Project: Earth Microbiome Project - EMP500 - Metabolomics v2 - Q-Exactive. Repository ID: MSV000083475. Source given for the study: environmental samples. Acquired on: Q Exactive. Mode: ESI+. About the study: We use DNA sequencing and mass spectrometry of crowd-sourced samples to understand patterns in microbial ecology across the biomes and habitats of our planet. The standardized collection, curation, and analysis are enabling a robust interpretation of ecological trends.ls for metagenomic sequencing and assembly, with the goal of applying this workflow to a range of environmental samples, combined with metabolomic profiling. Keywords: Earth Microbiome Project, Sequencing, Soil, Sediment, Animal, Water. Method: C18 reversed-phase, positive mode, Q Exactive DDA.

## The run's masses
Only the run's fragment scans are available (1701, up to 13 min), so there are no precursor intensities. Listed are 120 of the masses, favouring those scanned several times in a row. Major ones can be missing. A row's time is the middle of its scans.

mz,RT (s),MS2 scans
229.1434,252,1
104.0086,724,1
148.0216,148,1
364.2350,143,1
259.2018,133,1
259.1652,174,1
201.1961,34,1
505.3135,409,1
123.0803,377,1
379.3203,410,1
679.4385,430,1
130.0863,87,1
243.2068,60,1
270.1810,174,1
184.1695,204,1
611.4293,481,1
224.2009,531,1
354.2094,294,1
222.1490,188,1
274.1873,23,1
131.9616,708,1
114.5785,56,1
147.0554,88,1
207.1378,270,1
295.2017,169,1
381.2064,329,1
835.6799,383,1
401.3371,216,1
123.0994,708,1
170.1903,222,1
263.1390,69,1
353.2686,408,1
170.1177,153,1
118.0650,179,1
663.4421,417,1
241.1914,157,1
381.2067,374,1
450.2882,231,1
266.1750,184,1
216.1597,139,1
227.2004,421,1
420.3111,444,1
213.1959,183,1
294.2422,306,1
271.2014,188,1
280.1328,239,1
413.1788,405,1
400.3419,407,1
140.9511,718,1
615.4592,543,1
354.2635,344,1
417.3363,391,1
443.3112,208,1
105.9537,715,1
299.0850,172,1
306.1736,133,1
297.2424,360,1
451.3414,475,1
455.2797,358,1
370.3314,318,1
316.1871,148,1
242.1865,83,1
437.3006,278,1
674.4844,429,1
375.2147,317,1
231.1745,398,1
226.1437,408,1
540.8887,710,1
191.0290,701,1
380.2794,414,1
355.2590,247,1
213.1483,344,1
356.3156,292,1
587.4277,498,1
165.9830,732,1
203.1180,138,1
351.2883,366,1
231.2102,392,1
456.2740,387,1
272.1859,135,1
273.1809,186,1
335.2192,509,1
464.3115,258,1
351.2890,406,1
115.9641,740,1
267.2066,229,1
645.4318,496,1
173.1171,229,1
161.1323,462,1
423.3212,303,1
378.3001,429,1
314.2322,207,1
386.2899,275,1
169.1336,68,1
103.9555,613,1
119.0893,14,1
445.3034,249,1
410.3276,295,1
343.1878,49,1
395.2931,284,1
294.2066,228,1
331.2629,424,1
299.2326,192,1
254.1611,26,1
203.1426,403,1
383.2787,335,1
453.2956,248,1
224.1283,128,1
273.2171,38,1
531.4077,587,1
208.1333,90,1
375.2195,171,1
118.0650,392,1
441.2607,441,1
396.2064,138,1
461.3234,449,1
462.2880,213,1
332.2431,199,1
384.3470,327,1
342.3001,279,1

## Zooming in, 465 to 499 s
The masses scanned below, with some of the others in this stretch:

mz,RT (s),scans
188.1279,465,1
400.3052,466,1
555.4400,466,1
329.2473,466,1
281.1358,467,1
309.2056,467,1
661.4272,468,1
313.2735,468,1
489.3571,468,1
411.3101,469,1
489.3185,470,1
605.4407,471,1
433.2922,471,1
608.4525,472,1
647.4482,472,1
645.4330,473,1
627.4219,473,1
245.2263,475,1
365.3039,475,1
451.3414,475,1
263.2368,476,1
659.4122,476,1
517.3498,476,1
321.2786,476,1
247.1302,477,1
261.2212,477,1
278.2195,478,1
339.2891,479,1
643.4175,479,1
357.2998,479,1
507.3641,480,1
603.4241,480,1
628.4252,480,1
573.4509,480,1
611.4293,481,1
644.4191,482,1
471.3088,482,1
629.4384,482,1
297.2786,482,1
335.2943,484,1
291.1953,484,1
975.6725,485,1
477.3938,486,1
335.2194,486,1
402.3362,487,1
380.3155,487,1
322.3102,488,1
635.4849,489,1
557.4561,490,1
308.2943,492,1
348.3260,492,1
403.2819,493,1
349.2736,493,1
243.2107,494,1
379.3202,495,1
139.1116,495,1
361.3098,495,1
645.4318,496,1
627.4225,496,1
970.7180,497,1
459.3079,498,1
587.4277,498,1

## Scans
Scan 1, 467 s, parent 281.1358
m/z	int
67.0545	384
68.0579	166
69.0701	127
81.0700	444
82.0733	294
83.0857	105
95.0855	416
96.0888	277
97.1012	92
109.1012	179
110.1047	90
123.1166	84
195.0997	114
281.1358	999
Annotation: By mass alone: 123.1166 C9H15+, 109.1012 C8H13+, 97.1012 C7H13+, 95.0855 C7H11+, 83.0857 C6H11+, 81.0700 C6H9+, 69.0701 C5H9+, 67.0545 C5H7+. Candidate ion formulas, none certain: C19H21S+, score 0.12. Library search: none.

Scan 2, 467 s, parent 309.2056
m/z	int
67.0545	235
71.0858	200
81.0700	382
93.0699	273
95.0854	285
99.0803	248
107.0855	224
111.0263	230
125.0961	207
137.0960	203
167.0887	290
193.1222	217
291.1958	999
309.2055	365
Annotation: A weak lead: FA 18:4;O2, C18H28O4, [M+H]+.
Fragment ions:
  67.0545: C5H7+
  71.0858: C5H11+
  81.0700: C6H9+
  93.0699: C7H9+
  95.0854: C7H11+
  99.0803: C6H11O+
  107.0855: C8H11+
  125.0961: C8H13O+
  137.0960: C9H13O+
  193.1222: C12H17O2+
  291.1958: C18H27O3+ (loss of H2O)
  309.2055: precursor

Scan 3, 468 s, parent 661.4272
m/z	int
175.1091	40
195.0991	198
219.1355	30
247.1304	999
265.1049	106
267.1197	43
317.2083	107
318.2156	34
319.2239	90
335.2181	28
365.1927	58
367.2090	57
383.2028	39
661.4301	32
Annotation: Candidate ion formulas, none certain: C36H62NaO9+, score 0.36. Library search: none.

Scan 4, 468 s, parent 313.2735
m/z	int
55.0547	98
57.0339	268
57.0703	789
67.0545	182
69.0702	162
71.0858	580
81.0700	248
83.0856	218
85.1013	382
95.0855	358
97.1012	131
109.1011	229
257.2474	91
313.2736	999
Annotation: Composition C19H37O3+; not identified further. Class: Glycerolipids.
Fragment ions:
  55.0547: C4H7+
  57.0339: C3H5O+
  57.0703: C4H9+
  67.0545: C5H7+
  69.0702: C5H9+
  71.0858: C5H11+
  81.0700: C6H9+
  83.0856: C6H11+
  85.1013: C6H13+
  95.0855: C7H11+
  97.1012: C7H13+
  109.1011: C8H13+
  257.2474: C16H33O2+ (loss of C3H4O)
  313.2736: precursor

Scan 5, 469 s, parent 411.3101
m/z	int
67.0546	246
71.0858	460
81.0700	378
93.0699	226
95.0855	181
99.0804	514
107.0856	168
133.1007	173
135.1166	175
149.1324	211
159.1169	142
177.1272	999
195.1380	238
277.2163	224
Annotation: Composition C24H43O5+; not identified further. This ion alone may not settle the call.
Fragment ions:
  67.0546: C5H7+
  71.0858: C5H11+
  81.0700: C6H9+
  93.0699: C7H9+
  95.0855: C7H11+
  99.0804: C6H11O+
  107.0856: C8H11+
  133.1007: C10H13+
  135.1166: C10H15+
  149.1324: C11H17+
  159.1169: C12H15+
  177.1272: C12H17O+
  195.1380: C12H19O2+
  277.2163: C18H29O2+

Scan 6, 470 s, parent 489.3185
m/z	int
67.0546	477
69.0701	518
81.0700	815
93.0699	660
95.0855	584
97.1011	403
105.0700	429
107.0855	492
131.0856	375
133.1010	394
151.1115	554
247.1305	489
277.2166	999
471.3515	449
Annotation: Tentative composition C27H46NaO6+. This ion alone may not settle the call.
Fragment ions:
  67.0546: C5H7+
  69.0701: C5H9+
  81.0700: C6H9+
  93.0699: C7H9+
  95.0855: C7H11+
  97.1011: C7H13+
  105.0700: C8H9+
  107.0855: C8H11+
  131.0856: C10H11+
  133.1010: C10H13+
  151.1115: C10H15O+
  247.1305: C13H20NaO3+
  277.2166: C18H29O2+

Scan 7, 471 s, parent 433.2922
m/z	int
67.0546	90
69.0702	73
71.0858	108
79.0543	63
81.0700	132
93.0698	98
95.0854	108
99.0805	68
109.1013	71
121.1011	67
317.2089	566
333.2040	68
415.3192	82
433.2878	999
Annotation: By mass alone: 109.1013 C8H13+, 99.0805 C6H11O+, 95.0854 C7H11+, 93.0698 C7H9+, 81.0700 C6H9+, 79.0543 C6H7+, 71.0858 C5H11+, 69.0702 C5H9+, 67.0546 C5H7+. Candidate ion formulas, none certain: C24H42NaO5+, score 0.16. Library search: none.

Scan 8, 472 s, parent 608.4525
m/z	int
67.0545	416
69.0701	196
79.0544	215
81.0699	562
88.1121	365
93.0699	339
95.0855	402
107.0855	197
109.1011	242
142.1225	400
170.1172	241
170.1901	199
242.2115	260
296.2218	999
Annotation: Tentative composition C35H62NO7+.
Fragment ions:
  67.0545: C5H7+
  69.0701: C5H9+
  79.0544: C6H7+
  81.0699: C6H9+
  88.1121: C5H14N+
  93.0699: C7H9+
  95.0855: C7H11+
  107.0855: C8H11+
  109.1011: C8H13+
  142.1225: C8H16NO+
  170.1172: C9H16NO2+
  170.1901: C11H24N+
  242.2115: C14H28NO2+
  296.2218: C17H30NO3+

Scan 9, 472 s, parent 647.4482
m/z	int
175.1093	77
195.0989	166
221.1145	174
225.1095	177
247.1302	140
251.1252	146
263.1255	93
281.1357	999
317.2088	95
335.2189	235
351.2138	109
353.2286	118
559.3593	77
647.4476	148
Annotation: Tentative composition C36H64NaO8+. This ion alone may not settle the call.
Fragment ions:
  175.1093: C10H16NaO+
  195.0989: C9H16NaO3+
  221.1145: C11H18NaO3+
  225.1095: C10H18NaO4+
  247.1302: C13H20NaO3+
  251.1252: C12H20NaO4+
  263.1255: C13H20NaO4+
  281.1357: C13H22NaO5+
  317.2088: C18H30NaO3+
  335.2189: C18H32NaO4+
  351.2138: C18H32NaO5+
  353.2286: C18H34NaO5+
  559.3593: C31H52NaO7+ (loss of C5H12O)
  647.4476: precursor

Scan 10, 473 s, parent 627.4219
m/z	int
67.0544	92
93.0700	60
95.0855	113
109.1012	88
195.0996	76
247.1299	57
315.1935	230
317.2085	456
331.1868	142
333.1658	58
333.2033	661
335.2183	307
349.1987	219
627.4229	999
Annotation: Tentative composition C36H60NaO7+.
Fragment ions:
  67.0544: C5H7+
  93.0700: C7H9+
  95.0855: C7H11+
  109.1012: C8H13+
  195.0996: C9H16NaO3+
  247.1299: C13H20NaO3+
  315.1935: C18H28NaO3+
  317.2085: C18H30NaO3+
  331.1868: C18H28NaO4+
  333.2033: C18H30NaO4+
  335.2183: C18H32NaO4+
  349.1987: C18H30NaO5+
  627.4229: precursor

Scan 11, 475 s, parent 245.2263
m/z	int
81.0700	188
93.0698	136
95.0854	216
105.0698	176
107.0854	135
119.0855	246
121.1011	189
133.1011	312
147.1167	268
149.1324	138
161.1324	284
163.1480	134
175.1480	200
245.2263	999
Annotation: Composition C18H29+; not identified further.
Fragment ions:
  81.0700: C6H9+
  93.0698: C7H9+
  95.0854: C7H11+
  105.0698: C8H9+
  107.0854: C8H11+
  119.0855: C9H11+
  133.1011: C10H13+
  147.1167: C11H15+ (loss of C7H14)
  149.1324: C11H17+ (loss of C7H12)
  161.1324: C12H17+ (loss of C6H12)
  163.1480: C12H19+ (loss of C6H10)
  175.1480: C13H19+ (loss of C5H10)
  245.2263: precursor

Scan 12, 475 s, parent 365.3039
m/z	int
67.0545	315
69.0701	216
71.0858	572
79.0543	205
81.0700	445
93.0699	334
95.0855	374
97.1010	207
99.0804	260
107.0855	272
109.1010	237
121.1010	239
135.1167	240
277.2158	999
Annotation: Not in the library, but it fragments like FA 18:2;O offset by +68.0626 = +C5H8. So [M+H]+ of C23H40O3. The link is tentative.
Fragment ions:
  67.0545: C5H7+
  69.0701: C5H9+
  71.0858: C5H11+
  79.0543: C6H7+
  81.0700: C6H9+
  93.0699: C7H9+
  95.0855: C7H11+
  97.1010: C7H13+
  99.0804: C6H11O+
  107.0855: C8H11+
  109.1010: C8H13+
  135.1167: C10H15+

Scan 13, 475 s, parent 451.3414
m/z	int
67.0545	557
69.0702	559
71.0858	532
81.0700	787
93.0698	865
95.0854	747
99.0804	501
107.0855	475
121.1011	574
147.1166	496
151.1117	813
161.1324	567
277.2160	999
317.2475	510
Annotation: Tentative composition C27H47O5+.
Fragment ions:
  67.0545: C5H7+
  69.0702: C5H9+
  71.0858: C5H11+
  81.0700: C6H9+
  93.0698: C7H9+
  95.0854: C7H11+
  99.0804: C6H11O+
  107.0855: C8H11+
  147.1166: C11H15+
  151.1117: C10H15O+
  161.1324: C12H17+
  277.2160: C18H29O2+
  317.2475: C21H33O2+

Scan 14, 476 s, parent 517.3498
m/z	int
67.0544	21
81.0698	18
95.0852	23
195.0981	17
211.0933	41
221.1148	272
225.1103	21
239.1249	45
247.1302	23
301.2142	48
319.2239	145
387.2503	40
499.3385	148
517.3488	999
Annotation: C29H50NaO6+; most likely C29H50O6 as [M+Na]+. No structure assigned.
Fragment ions:
  67.0544: C5H7+
  81.0698: C6H9+
  95.0852: C7H11+
  195.0981: C9H16NaO3+
  211.0933: C9H16NaO4+
  221.1148: C11H18NaO3+
  225.1103: C10H18NaO4+
  239.1249: C11H20NaO4+
  247.1302: C13H20NaO3+
  301.2142: C18H30NaO2+
  319.2239: C18H32NaO3+
  387.2503: C22H36NaO4+
  499.3385: C29H48NaO5+ (loss of H2O)
  517.3488: precursor

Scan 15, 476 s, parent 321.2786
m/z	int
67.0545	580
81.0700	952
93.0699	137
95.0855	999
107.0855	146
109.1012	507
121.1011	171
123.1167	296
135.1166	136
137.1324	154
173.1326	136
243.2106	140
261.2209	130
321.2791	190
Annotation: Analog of FA 18:3; mass difference +42.0470, +C3H6. That gives C21H36O2 ([M+H]+). Suggests C3H6 more (longer chain).
Fragment ions:
  67.0545: C5H7+
  81.0700: C6H9+
  93.0699: C7H9+
  95.0855: C7H11+
  107.0855: C8H11+
  109.1012: C8H13+
  123.1167: C9H15+
  135.1166: C10H15+
  137.1324: C10H17+
  173.1326: C13H17+
  243.2106: C18H27+
  261.2209: C18H29O+ (loss of C3H8O)
  321.2791: precursor

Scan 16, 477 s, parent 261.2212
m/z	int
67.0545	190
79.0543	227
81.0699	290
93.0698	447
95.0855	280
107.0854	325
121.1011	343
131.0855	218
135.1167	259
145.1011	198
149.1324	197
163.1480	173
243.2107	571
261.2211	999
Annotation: Composition C18H29O+; not identified further. Class: Fatty Acyls.
Fragment ions:
  67.0545: C5H7+
  79.0543: C6H7+
  81.0699: C6H9+
  93.0698: C7H9+
  95.0855: C7H11+
  107.0854: C8H11+
  131.0855: C10H11+
  135.1167: C10H15+
  145.1011: C11H13+
  149.1324: C11H17+
  163.1480: C12H19+ (loss of C6H10O)
  243.2107: C18H27+ (loss of H2O)
  261.2211: precursor

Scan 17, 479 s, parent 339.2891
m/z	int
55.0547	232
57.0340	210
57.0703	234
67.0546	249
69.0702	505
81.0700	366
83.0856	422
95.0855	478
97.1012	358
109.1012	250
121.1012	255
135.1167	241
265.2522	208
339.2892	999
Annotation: C21H39O3+; most likely C21H40O4 as [M+H-H2O]+. No structure assigned. Class: Glycerolipids.
Fragment ions:
  55.0547: C4H7+
  57.0340: C3H5O+
  57.0703: C4H9+
  67.0546: C5H7+
  69.0702: C5H9+
  81.0700: C6H9+
  83.0856: C6H11+
  95.0855: C7H11+
  97.1012: C7H13+
  109.1012: C8H13+
  135.1167: C10H15+
  265.2522: C18H33O+ (loss of C3H6O2)
  339.2892: precursor

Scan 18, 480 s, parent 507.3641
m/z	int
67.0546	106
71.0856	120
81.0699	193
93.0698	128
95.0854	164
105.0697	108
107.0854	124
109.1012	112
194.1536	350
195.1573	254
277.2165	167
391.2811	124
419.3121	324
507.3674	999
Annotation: By mass alone: 109.1012 C8H13+, 107.0854 C8H11+, 105.0697 C8H9+, 95.0854 C7H11+, 93.0698 C7H9+, 81.0699 C6H9+, 71.0856 C5H11+, 67.0546 C5H7+. No formula scored well. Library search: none.

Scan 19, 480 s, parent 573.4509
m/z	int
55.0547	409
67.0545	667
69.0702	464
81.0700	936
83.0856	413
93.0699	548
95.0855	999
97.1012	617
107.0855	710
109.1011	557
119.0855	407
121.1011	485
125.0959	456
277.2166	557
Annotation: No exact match. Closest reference: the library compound, CC(=O)OC(C)(C)C1CCC(C)(C2CCC3(C)C2CCC2C4(C)CCC(O)C(C)(C)C4CCC23C)O1 ([M+H]+ 503.4095), shifted by +70.0419 (+C4H6O). Ion C36H61O5+, neutral C36H60O5. The link is tentative.
Fragment ions:
  55.0547: C4H7+
  67.0545: C5H7+
  69.0702: C5H9+
  81.0700: C6H9+
  83.0856: C6H11+
  93.0699: C7H9+
  95.0855: C7H11+
  97.1012: C7H13+
  107.0855: C8H11+
  109.1011: C8H13+
  119.0855: C9H11+
  125.0959: C8H13O+
  277.2166: C18H29O2+

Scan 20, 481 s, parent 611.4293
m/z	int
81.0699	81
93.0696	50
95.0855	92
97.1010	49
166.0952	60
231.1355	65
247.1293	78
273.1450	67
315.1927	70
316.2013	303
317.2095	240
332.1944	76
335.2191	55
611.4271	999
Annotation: By mass alone: 97.1010 C7H13+, 95.0855 C7H11+, 93.0696 C7H9+, 81.0699 C6H9+. No formula scored well. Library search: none.

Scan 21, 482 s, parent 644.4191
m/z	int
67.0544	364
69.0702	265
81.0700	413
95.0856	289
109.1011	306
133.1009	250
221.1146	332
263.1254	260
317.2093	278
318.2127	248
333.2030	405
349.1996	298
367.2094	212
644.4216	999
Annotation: By mass alone: 133.1009 C10H13+, 109.1011 C8H13+, 95.0856 C7H11+, 81.0700 C6H9+, 69.0702 C5H9+, 67.0544 C5H7+. No formula scored well. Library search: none.

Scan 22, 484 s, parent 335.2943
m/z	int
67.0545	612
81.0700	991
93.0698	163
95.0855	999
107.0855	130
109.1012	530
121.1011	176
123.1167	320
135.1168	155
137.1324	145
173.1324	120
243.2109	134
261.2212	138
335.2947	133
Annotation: Composition C22H39O2+; not identified further.
Fragment ions:
  67.0545: C5H7+
  81.0700: C6H9+
  93.0698: C7H9+
  95.0855: C7H11+
  107.0855: C8H11+
  109.1012: C8H13+
  123.1167: C9H15+
  135.1168: C10H15+
  137.1324: C10H17+
  173.1324: C13H17+
  261.2212: C18H29O+ (loss of C4H10O)
  335.2947: precursor

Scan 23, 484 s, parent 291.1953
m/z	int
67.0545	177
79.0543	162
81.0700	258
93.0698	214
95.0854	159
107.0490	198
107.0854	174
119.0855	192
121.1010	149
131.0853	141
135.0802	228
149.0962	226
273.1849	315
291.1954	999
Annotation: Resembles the [M+H]+ spectrum of FA 18:4;O (m/z 293.2111); the precursor differs by -H2. Formula C18H26O3, [M+H]+. The formula is firmer than the structure.
Fragment ions:
  67.0545: C5H7+
  79.0543: C6H7+
  81.0700: C6H9+
  93.0698: C7H9+
  95.0854: C7H11+
  107.0490: C7H7O+
  107.0854: C8H11+
  119.0855: C9H11+
  131.0853: C10H11+
  135.0802: C9H11O+
  149.0962: C10H13O+
  273.1849: C18H25O2+ (loss of H2O)
  291.1954: precursor

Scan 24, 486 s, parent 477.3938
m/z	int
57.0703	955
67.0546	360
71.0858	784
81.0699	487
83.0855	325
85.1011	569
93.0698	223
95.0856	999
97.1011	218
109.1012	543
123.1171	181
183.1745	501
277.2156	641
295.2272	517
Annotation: Composition C30H53O4+; not identified further.
Fragment ions:
  57.0703: C4H9+
  67.0546: C5H7+
  71.0858: C5H11+
  81.0699: C6H9+
  83.0855: C6H11+
  85.1011: C6H13+
  93.0698: C7H9+
  95.0856: C7H11+
  97.1011: C7H13+
  109.1012: C8H13+
  123.1171: C9H15+
  183.1745: C12H23O+
  277.2156: C18H29O2+
  295.2272: C18H31O3+

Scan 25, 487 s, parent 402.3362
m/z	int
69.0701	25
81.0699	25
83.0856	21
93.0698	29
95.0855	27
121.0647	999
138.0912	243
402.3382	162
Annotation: C26H44NO2+; most likely C26H43NO2 as [M+H]+. No structure assigned. Class: Phenols.
Fragment ions:
  121.0647: C8H9O+
  138.0912: C8H12NO+
  402.3382: precursor

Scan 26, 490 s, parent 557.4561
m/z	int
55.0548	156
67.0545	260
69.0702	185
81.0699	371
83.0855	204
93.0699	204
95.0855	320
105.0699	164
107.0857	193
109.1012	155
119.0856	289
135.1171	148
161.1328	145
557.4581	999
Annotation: Composition C36H61O4+; not identified further. Class: Fatty Acyls.
Fragment ions:
  55.0548: C4H7+
  67.0545: C5H7+
  69.0702: C5H9+
  81.0699: C6H9+
  83.0855: C6H11+
  93.0699: C7H9+
  95.0855: C7H11+
  105.0699: C8H9+
  107.0857: C8H11+
  109.1012: C8H13+
  119.0856: C9H11+
  135.1171: C10H15+
  161.1328: C12H17+
  557.4581: precursor

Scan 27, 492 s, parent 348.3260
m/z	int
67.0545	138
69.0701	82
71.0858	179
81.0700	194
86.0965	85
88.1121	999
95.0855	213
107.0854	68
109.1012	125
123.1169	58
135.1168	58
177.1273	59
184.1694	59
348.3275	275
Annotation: Composition C23H42NO+; not identified further. Class: Fatty Acyls.
Fragment ions:
  67.0545: C5H7+
  69.0701: C5H9+
  71.0858: C5H11+
  81.0700: C6H9+
  86.0965: C5H12N+
  88.1121: C5H14N+
  95.0855: C7H11+
  107.0854: C8H11+
  109.1012: C8H13+
  123.1169: C9H15+
  135.1168: C10H15+
  177.1273: C12H17O+
  184.1694: C11H22NO+
  348.3275: precursor

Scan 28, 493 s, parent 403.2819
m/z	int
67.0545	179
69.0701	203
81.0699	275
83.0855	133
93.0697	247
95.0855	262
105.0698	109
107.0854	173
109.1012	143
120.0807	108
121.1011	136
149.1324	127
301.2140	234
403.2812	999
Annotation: Level 4: C23H40O4 | [M+Na]+.
Fragment ions:
  67.0545: C5H7+
  69.0701: C5H9+
  81.0699: C6H9+
  83.0855: C6H11+
  93.0697: C7H9+
  95.0855: C7H11+
  105.0698: C8H9+
  107.0854: C8H11+
  109.1012: C8H13+
  149.1324: C11H17+
  301.2140: C18H30NaO2+
  403.2812: precursor

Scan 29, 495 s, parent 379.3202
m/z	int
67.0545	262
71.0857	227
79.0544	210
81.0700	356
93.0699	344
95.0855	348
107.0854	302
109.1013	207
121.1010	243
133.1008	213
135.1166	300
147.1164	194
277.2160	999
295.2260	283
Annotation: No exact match. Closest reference: FA 18:3;O ([M+H]+ 295.2268), shifted by +84.0939 (+C6H12). Ion C24H43O3+, neutral C24H42O3. Suggests C6H12 more (longer chain). The scaffold is a hypothesis.
Fragment ions:
  67.0545: C5H7+
  71.0857: C5H11+
  79.0544: C6H7+
  81.0700: C6H9+
  93.0699: C7H9+
  95.0855: C7H11+
  107.0854: C8H11+
  109.1013: C8H13+
  133.1008: C10H13+
  135.1166: C10H15+
  147.1164: C11H15+
  277.2160: C18H29O2+

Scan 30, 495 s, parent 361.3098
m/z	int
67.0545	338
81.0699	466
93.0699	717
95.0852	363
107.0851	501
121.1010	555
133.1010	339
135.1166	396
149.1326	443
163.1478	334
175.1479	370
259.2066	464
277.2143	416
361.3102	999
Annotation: Elutes with scan 29, and together they fit one molecule, C24H42O3, as [M+H]+ there and [M+H-H2O]+ here. So this ion is probably C24H41O2+.
Fragment ions:
  67.0545: C5H7+
  81.0699: C6H9+
  93.0699: C7H9+
  95.0852: C7H11+
  107.0851: C8H11+
  133.1010: C10H13+
  135.1166: C10H15+
  149.1326: C11H17+
  163.1478: C12H19+
  175.1479: C13H19+
  361.3102: precursor

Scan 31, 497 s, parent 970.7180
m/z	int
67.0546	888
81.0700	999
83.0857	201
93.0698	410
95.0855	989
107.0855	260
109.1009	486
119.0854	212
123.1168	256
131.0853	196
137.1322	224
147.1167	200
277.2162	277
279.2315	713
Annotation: By mass alone: 147.1167 C11H15+, 137.1322 C10H17+, 131.0853 C10H11+, 123.1168 C9H15+, 119.0854 C9H11+, 109.1009 C8H13+, 107.0855 C8H11+, 95.0855 C7H11+, 93.0698 C7H9+, 83.0857 C6H11+, 81.0700 C6H9+, 67.0546 C5H7+. No formula scored well. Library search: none.

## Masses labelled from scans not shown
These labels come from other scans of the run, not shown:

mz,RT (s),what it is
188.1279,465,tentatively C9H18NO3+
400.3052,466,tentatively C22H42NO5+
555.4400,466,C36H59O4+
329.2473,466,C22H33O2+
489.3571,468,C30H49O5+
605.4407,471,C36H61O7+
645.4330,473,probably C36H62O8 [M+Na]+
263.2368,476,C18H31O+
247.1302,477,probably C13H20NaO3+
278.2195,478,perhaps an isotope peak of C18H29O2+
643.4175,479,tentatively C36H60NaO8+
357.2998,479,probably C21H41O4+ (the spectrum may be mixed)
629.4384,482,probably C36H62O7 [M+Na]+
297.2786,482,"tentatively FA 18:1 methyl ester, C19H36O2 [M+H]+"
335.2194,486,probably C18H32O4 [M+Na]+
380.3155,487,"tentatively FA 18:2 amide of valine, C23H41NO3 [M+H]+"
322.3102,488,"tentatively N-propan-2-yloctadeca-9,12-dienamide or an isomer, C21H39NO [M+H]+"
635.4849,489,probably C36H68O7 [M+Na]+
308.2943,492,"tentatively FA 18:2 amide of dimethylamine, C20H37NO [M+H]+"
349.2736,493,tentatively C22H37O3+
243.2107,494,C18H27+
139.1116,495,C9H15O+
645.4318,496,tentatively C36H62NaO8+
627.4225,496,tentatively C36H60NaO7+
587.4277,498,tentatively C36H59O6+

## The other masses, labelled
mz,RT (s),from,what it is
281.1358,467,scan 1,unknown
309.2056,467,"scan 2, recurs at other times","tentatively FA 18:4;O2, C18H28O4 [M+H]+ (perhaps background, or a peak's tail)"
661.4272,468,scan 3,unknown
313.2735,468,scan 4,C19H37O3+
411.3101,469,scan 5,probably C24H43O5+
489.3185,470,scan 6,tentatively C27H46NaO6+
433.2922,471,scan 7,unknown
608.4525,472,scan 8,tentatively C35H62NO7+
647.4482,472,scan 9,tentatively C36H64NaO8+
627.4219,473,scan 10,tentatively C36H60NaO7+
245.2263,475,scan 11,C18H29+
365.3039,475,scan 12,probably C23H40O3 [M+H]+
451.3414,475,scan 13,tentatively C27H47O5+
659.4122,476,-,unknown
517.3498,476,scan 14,probably C29H50O6 [M+Na]+
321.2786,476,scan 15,probably C21H36O2 [M+H]+
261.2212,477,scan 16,C18H29O+
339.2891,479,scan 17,probably C21H40O4 [M+H-H2O]+
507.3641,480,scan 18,unknown
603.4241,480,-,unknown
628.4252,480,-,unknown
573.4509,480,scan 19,probably C36H60O5 [M+H]+
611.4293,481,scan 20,unknown
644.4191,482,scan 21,unknown
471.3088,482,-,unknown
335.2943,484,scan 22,C22H39O2+
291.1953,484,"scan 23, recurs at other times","probably C18H26O3 [M+H]+ (perhaps background, or a peak's tail)"
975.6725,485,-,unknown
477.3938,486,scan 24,C30H53O4+
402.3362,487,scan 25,probably C26H43NO2 [M+H]+
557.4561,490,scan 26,C36H61O4+
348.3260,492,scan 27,C23H42NO+
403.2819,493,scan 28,probably C23H40O4 [M+Na]+
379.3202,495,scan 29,probably C24H42O3 [M+H]+
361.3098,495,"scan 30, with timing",probably [M+H-H2O]+ of the molecule that gives 379.3202 (C24H42O3)
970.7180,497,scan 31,unknown
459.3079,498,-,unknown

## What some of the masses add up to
- At 495 s, 2 masses probably come from one molecule, C24H42O3: 379.3202 [M+H]+ and 361.3098 [M+H-H2O]+.